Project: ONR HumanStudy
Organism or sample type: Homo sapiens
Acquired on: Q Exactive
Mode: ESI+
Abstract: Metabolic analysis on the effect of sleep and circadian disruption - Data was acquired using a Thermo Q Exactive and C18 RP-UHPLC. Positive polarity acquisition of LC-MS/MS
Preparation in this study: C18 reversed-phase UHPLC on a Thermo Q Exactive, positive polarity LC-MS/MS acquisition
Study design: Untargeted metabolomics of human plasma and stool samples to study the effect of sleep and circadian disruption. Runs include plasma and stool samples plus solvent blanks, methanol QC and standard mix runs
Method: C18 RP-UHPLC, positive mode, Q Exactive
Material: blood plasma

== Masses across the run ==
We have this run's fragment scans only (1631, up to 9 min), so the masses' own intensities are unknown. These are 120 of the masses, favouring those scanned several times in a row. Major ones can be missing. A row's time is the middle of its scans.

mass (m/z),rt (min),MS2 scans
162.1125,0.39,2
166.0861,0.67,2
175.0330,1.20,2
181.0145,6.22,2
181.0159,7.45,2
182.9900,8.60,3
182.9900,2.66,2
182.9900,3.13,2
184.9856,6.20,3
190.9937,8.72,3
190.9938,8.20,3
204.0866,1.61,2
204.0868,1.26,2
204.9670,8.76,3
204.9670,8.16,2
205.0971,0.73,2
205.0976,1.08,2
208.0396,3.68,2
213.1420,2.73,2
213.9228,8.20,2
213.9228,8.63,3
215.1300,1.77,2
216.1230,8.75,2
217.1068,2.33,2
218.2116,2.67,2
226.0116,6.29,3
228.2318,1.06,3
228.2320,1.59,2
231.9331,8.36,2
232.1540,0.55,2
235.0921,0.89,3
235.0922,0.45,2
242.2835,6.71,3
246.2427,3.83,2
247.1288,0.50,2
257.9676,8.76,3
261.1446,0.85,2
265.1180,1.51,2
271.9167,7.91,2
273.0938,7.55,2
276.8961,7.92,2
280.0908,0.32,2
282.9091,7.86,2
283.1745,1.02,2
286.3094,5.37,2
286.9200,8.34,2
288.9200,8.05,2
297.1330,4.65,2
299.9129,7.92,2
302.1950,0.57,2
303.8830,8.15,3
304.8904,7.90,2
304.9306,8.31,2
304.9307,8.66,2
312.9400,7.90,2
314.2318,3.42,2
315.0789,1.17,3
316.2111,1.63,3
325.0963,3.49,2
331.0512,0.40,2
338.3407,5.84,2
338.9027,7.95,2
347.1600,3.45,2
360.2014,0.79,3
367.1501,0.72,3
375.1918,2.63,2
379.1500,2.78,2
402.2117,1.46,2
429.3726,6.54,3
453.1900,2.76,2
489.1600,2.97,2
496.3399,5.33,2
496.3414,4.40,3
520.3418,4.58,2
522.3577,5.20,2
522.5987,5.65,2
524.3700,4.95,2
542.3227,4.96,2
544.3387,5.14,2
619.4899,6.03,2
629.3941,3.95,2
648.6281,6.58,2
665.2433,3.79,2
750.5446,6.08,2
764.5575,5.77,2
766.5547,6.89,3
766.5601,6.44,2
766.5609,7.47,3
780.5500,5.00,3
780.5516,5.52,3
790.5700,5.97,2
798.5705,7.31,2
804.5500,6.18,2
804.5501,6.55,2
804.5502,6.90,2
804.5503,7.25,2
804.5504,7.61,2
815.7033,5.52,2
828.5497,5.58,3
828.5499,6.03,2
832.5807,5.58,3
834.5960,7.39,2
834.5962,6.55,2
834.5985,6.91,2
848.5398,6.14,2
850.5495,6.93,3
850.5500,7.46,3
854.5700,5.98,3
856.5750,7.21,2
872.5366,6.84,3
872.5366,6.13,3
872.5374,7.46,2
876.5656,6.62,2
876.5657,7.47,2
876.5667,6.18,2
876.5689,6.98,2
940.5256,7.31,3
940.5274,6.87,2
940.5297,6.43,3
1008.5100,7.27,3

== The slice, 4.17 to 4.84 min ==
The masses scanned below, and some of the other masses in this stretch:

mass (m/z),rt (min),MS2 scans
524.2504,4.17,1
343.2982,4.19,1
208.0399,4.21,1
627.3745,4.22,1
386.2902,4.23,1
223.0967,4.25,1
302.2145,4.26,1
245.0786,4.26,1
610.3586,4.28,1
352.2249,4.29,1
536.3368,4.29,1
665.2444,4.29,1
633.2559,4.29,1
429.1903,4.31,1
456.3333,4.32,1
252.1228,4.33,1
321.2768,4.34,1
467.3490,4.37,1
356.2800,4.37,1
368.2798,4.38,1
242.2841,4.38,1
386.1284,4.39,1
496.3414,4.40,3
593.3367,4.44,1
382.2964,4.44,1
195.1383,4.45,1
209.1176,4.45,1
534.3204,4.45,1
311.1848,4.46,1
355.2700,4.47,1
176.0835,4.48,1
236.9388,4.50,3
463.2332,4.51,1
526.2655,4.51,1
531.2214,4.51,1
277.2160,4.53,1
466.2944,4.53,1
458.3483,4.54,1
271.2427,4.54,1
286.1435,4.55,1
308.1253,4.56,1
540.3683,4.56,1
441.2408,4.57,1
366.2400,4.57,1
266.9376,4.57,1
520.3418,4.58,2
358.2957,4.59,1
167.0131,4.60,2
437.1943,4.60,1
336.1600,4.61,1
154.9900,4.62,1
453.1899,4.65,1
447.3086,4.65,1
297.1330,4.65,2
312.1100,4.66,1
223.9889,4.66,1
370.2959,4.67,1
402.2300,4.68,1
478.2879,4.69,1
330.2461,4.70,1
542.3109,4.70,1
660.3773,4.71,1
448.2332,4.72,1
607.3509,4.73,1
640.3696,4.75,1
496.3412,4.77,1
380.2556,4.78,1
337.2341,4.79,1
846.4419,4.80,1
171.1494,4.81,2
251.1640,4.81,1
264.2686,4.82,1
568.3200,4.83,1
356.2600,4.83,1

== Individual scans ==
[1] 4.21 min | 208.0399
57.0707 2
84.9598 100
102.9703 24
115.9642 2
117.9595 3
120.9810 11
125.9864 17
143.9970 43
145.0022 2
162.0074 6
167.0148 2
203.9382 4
Reads as calcium adduct ion (CaC7H10N3O2+).

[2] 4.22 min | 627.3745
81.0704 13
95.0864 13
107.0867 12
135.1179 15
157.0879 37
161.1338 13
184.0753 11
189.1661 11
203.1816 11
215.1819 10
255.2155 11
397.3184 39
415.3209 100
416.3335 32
Ion formula probably C33H55O11+.

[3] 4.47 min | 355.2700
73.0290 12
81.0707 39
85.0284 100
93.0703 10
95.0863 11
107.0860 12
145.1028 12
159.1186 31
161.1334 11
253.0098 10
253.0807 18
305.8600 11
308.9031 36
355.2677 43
Small ions: 107.0860 C8H11+, 95.0863 C7H11+, 93.0703 C7H9+, 85.0284 C4H5O2+, 81.0707 C6H9+, 73.0290 C3H5O2+.

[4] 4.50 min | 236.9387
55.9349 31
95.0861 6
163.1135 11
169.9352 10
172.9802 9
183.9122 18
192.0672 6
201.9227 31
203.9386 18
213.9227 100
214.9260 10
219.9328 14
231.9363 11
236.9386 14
Reads as inorganic or metal-containing ion.

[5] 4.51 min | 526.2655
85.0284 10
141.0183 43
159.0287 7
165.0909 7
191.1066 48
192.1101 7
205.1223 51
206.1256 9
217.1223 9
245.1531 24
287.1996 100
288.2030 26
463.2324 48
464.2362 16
C26H40NO10+; most likely C26H36O10 as [M+NH4]+. No structure assigned.
Peak assignments: 85.0284 C4H5O2+; 141.0183 C6H5O4+; 159.0287 C6H7O5+; 165.0909 C10H13O2+; 191.1066 C12H15O2+; 205.1223 C13H17O2+; 217.1223 C14H17O2+; 245.1531 C16H21O2+; 287.1996 C19H27O2+; 463.2324 C25H35O8+ (loss of CH5NO2)

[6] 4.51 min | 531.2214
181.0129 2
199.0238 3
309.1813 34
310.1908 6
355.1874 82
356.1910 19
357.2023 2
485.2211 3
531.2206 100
Comes out with scan 5, and the two masses fit one molecule, C26H36O10, as [M+NH4]+ there and [M+Na]+ here. So this ion is probably C26H36NaO10+.
Peak assignments: 309.1813 C19H26NaO2+; 355.1874 C20H28NaO4+; 531.2206 precursor

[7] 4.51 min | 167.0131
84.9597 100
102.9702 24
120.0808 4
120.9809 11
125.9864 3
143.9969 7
Reads as inorganic or metal-containing ion.

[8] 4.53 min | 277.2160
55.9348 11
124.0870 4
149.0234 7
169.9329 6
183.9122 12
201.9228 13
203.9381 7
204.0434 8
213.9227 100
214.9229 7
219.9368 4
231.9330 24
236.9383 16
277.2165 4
Ion formula probably C18H29O2+. Much of the strong signal is not assigned to this ion.

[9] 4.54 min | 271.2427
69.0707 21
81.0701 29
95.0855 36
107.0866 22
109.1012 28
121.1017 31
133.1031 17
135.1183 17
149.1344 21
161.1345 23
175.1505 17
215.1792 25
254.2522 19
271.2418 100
Composition C20H31+; not identified further. A better scan would help confirm this.
Peak assignments: 69.0707 C5H9+; 81.0701 C6H9+; 95.0855 C7H11+; 107.0866 C8H11+; 109.1012 C8H13+; 121.1017 C9H13+; 215.1792 C16H23+ (loss of C4H8); 271.2418 precursor

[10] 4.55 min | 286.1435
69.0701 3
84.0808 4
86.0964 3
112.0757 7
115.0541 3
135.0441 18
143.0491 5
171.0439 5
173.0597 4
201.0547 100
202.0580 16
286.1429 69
Neutral formula C17H19NO3 ([M+H]+); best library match Piperine, SMILES C1Oc2ccc(C=CC=CC(=O)N3CCCCC3)cc2O1.
Peak assignments: 69.0701 C5H9+; 84.0808 C5H10N+ tetrahydropyridinium (piperidine type); 86.0964 C5H12N+; 112.0757 C6H10NO+; 115.0541 C9H7+; 135.0441 C8H7O2+; 143.0491 C10H7O+; 171.0439 C11H7O2+; 173.0597 C11H9O2+; 201.0547 C12H9O3+ (loss of C5H11N); 286.1429 precursor

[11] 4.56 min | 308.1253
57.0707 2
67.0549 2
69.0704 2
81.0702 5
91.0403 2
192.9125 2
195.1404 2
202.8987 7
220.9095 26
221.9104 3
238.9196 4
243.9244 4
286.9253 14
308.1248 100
Elutes with scan 10, and together they fit one molecule, C17H19NO3, as [M+H]+ there and [M+Na]+ here. That would make the ion C17H19NNaO3+.

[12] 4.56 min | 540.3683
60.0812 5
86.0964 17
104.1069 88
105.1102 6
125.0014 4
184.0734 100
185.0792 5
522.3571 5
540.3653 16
C26H55NO8P+; most likely C26H54NO8P as [M+H]+. No structure assigned.
Peak assignments: 60.0812 C3H10N+; 86.0964 C5H12N+; 104.1069 C5H14NO+; 184.0734 C5H15NO4P+; 522.3571 C26H53NO7P+ (loss of H2O); 540.3653 precursor

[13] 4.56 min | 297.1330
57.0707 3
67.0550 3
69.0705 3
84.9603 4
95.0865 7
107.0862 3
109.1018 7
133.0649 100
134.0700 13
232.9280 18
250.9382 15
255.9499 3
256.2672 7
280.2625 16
C15H21O6+; most likely C15H20O6 as [M+H]+. No structure assigned.
Peak assignments: 95.0865 C7H11+; 109.1018 C8H13+; 133.0649 C9H9O+

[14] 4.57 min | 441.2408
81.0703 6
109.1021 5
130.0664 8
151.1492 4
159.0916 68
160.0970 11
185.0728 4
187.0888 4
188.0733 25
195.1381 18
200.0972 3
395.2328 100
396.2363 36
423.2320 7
Small ions: 159.0916 C10H11N2+, 109.1021 C8H13+, 81.0703 C6H9+.

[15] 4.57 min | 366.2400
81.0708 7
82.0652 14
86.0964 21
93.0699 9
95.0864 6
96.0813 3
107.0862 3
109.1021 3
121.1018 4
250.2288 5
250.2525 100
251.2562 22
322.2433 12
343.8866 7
C17H37NO5P+; most likely C17H36NO5P as [M+H]+. No structure assigned.

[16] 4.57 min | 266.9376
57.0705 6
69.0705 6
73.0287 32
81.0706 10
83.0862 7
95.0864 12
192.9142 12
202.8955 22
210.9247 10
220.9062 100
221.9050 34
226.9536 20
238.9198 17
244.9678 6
Reads as inorganic or metal-containing ion.

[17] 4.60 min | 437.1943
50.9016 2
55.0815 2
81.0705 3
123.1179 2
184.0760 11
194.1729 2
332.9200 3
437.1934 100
Small ions: 123.1179 C9H15+, 81.0705 C6H9+.

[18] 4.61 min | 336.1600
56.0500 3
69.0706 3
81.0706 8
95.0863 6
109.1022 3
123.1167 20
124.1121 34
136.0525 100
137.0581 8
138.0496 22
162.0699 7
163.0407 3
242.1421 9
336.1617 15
Ion formula probably C15H27ClNO5+.
Peak assignments: 81.0706 C6H9+; 95.0863 C7H11+; 123.1167 C9H15+; 124.1121 C8H14N+; 136.0525 C5H11ClNO+
Structure candidates for C15H26ClNO5 [M+H]+, most likely first: CC1(C)CC(OC(=O)CCC(=O)O)CC(C)(C)N1OCCCl (in silico) 15%; not listed 85%

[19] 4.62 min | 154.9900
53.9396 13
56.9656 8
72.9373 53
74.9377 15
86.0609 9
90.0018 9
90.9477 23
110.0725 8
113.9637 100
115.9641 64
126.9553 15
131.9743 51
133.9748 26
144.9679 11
Reads as inorganic or metal-containing ion.

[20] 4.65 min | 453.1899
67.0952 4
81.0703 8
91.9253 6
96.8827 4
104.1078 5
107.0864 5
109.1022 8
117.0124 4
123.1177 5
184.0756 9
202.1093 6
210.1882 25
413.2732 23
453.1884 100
Small ions: 123.1177 C9H15+, 109.1022 C8H13+, 107.0864 C8H11+, 104.1078 C5H14NO+, 81.0703 C6H9+.

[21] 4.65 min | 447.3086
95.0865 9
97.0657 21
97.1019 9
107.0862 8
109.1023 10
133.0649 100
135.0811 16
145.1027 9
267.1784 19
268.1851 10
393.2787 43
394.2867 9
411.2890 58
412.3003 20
Tentatively 7alpha,12alpha-dihydroxy-3-oxocholest-4-en-27-oic acid, CC(CCCC(C)C1CCC2C3C(O)CC4=CC(=O)CCC4(C)C3CC(O)C12C)C(=O)O (C27H42O5, [M+H]+). A better scan would help confirm this.
Peak assignments: 95.0865 C7H11+; 97.0657 C6H9O+; 97.1019 C7H13+; 107.0862 C8H11+; 109.1023 C8H13+; 133.0649 C9H9O+; 135.0811 C9H11O+; 393.2787 C27H37O2+ (loss of 3 H2O); 411.2890 C27H39O3+ (loss of 2 H2O)
Structure candidates for C27H42O5 [M+H]+, most likely first: 7alpha,12alpha-dihydroxy-3-oxocholest-4-en-27-oic acid, CC(CCCC(C)C1CCC2C3C(O)CC4=CC(=O)CCC4(C)C3CC(O)C12C)C(=O)O 58%; CC(CCC(=O)C(C)(C)O)C1CCC2C3C(O)CC4=CC(=O)CCC4(C)C3CC(O)C12C 4%; not listed 38%

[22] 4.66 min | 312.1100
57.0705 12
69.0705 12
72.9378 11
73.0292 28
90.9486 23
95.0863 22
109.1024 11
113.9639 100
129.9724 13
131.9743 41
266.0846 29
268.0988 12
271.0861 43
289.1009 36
Ion formula probably C18H15N3NaO+. This ion alone may not settle the call. Much of the strong signal is not assigned to this ion.

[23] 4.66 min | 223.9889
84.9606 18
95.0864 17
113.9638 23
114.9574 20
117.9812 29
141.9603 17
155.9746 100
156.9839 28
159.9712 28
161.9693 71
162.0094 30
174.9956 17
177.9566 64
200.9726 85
Reads as inorganic or metal-containing ion. A better scan would help confirm this.

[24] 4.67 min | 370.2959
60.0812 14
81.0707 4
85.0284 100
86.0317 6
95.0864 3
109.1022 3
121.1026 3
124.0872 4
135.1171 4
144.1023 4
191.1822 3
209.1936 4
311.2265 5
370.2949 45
C21H40NO4+; most likely C21H40NO4 as [M]+. No structure assigned. Class: Fatty Acyls.
Peak assignments: 60.0812 C3H10N+; 85.0284 C4H5O2+; 135.1171 C10H15+; 144.1023 C7H14NO2+; 370.2949 precursor

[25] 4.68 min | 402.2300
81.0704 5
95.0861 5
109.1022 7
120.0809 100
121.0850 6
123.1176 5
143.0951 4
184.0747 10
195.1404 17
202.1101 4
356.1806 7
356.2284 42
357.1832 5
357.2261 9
C23H32NO5+; most likely C23H31NO5 as [M+H]+. No structure assigned. Class: Carboxylic acids and derivatives.
Peak assignments: 81.0704 C6H9+; 95.0861 C7H11+; 109.1022 C8H13+; 120.0809 C8H10N+; 123.1176 C9H15+; 184.0747 C12H10NO+

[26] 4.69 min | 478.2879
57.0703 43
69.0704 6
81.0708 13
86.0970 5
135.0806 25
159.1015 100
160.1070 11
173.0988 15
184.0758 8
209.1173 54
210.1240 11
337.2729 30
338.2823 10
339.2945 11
Small ions: 81.0708 C6H9+, 69.0704 C5H9+, 57.0703 C4H9+.

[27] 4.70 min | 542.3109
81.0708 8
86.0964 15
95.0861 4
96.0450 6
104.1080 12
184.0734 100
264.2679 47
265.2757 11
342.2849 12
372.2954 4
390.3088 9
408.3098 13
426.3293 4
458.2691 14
Ion formula probably C24H49NO10P+. A better scan would help confirm this.
Peak assignments: 81.0708 C6H9+; 86.0964 C5H12N+; 95.0861 C7H11+; 96.0450 C5H6NO+; 104.1080 C5H14NO+; 184.0734 C5H15NO4P+; 264.2679 C18H34N+; 458.2691 C23H41NO6P+

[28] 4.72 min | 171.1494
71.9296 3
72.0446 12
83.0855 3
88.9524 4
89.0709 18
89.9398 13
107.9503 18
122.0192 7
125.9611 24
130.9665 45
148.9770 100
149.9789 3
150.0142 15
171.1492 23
Ion formula probably C9H19N2O+. Much of the strong signal is not assigned to this ion.

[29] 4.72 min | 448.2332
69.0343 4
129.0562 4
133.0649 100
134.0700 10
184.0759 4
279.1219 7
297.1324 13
C24H34NO7+; most likely C24H30O7 as [M+NH4]+. No structure assigned.
Peak assignments: 133.0649 C9H9O+; 279.1219 C15H19O5+; 297.1324 C15H21O6+

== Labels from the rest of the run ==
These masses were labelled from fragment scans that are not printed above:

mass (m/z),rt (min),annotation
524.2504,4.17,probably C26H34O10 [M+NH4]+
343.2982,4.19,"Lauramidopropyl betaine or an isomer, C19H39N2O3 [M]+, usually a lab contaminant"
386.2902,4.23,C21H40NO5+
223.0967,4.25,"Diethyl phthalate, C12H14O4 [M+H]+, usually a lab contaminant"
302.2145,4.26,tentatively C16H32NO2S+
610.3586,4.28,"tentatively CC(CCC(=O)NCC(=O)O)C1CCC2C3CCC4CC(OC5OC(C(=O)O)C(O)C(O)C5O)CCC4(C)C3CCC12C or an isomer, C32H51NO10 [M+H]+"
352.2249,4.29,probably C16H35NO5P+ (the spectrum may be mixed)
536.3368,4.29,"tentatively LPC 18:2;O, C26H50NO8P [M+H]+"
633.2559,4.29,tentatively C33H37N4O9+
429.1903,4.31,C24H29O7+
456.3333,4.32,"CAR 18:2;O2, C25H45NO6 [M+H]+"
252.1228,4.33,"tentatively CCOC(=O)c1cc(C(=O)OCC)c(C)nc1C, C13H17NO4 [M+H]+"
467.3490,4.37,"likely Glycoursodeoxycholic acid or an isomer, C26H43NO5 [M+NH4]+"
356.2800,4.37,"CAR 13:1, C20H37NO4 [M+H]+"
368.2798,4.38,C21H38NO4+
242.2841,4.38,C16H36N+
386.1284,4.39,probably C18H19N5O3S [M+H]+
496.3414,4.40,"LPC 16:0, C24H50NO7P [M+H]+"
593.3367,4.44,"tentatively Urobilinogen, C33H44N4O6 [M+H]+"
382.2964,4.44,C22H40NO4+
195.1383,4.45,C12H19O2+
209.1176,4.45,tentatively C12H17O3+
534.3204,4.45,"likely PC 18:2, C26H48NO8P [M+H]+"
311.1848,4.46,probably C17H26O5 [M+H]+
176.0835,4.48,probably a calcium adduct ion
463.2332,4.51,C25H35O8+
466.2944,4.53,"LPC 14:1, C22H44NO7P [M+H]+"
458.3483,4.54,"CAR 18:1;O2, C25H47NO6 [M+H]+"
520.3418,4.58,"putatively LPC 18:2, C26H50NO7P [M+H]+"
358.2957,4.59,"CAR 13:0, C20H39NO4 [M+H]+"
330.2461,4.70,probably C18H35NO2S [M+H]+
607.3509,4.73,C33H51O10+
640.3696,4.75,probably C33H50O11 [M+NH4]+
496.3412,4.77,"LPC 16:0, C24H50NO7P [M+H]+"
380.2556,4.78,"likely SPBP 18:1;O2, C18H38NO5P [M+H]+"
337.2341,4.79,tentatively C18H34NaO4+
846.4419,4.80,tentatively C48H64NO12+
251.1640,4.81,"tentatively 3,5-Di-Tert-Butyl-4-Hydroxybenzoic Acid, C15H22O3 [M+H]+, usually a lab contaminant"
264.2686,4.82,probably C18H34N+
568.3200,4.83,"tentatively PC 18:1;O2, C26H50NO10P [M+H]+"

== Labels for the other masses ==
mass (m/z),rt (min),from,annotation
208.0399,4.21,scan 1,probably a calcium adduct ion
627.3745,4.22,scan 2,tentatively C33H55O11+
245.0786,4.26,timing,"probably [M+Na]+ of the molecule that gives 223.0967 (Diethyl phthalate), usually a lab contaminant"
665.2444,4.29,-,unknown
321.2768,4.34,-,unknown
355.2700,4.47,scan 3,unknown
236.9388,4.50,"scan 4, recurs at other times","probably an inorganic or metal-containing ion (perhaps background, or a peak's tail)"
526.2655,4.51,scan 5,probably C26H36O10 [M+NH4]+
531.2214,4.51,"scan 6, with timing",probably [M+Na]+ of the molecule that gives 526.2655 (C26H36O10)
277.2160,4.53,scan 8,tentatively C18H29O2+ (the spectrum may be mixed)
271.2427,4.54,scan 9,probably C20H31+
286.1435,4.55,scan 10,"putatively Piperine, C17H19NO3 [M+H]+"
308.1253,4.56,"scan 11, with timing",probably [M+Na]+ of the molecule that gives 286.1435 (putatively Piperine)
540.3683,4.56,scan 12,probably C26H54NO8P [M+H]+
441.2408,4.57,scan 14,unknown
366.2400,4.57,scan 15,probably C17H36NO5P [M+H]+
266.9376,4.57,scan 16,probably an inorganic or metal-containing ion
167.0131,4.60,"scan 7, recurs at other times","probably an inorganic or metal-containing ion (perhaps background, or a peak's tail)"
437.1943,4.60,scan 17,unknown
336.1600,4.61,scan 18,tentatively C15H27ClNO5+
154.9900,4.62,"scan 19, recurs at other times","probably an inorganic or metal-containing ion (perhaps background, or a peak's tail)"
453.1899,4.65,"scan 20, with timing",probably [M+Na]+ of the molecule that gives 448.2332 (C24H30O7)
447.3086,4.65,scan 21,"tentatively 7alpha,12alpha-dihydroxy-3-oxocholest-4-en-27-oic acid, C27H42O5 [M+H]+"
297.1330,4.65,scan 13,probably C15H20O6 [M+H]+
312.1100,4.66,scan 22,tentatively C18H15N3NaO+ (the spectrum may be mixed)
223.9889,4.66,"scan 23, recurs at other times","probably an inorganic or metal-containing ion (perhaps background, or a peak's tail)"
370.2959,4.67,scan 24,probably C21H40NO4 [M]+
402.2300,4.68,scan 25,probably C23H31NO5 [M+H]+
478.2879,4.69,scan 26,unknown
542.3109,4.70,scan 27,tentatively C24H49NO10P+
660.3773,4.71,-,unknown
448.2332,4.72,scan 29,probably C24H30O7 [M+NH4]+
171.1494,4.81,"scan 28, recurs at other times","tentatively C9H19N2O+ (the spectrum may be mixed) (perhaps background, or a peak's tail)"
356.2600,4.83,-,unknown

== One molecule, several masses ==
- At 4.25 min, 2 masses probably come from one molecule, Diethyl phthalate (C12H14O4), usually a lab contaminant: 223.0967 [M+H]+ and 245.0786 [M+Na]+.
- At 4.51 min, 2 masses probably come from one molecule, C26H36O10: 526.2655 [M+NH4]+ and 531.2214 [M+Na]+.
- At 4.55 min, 2 masses probably come from one molecule, putatively Piperine (C17H19NO3): 286.1435 [M+H]+ and 308.1253 [M+Na]+.
- At 4.72 min, 2 masses probably come from one molecule, C24H30O7: 448.2332 [M+NH4]+ and 453.1899 [M+Na]+.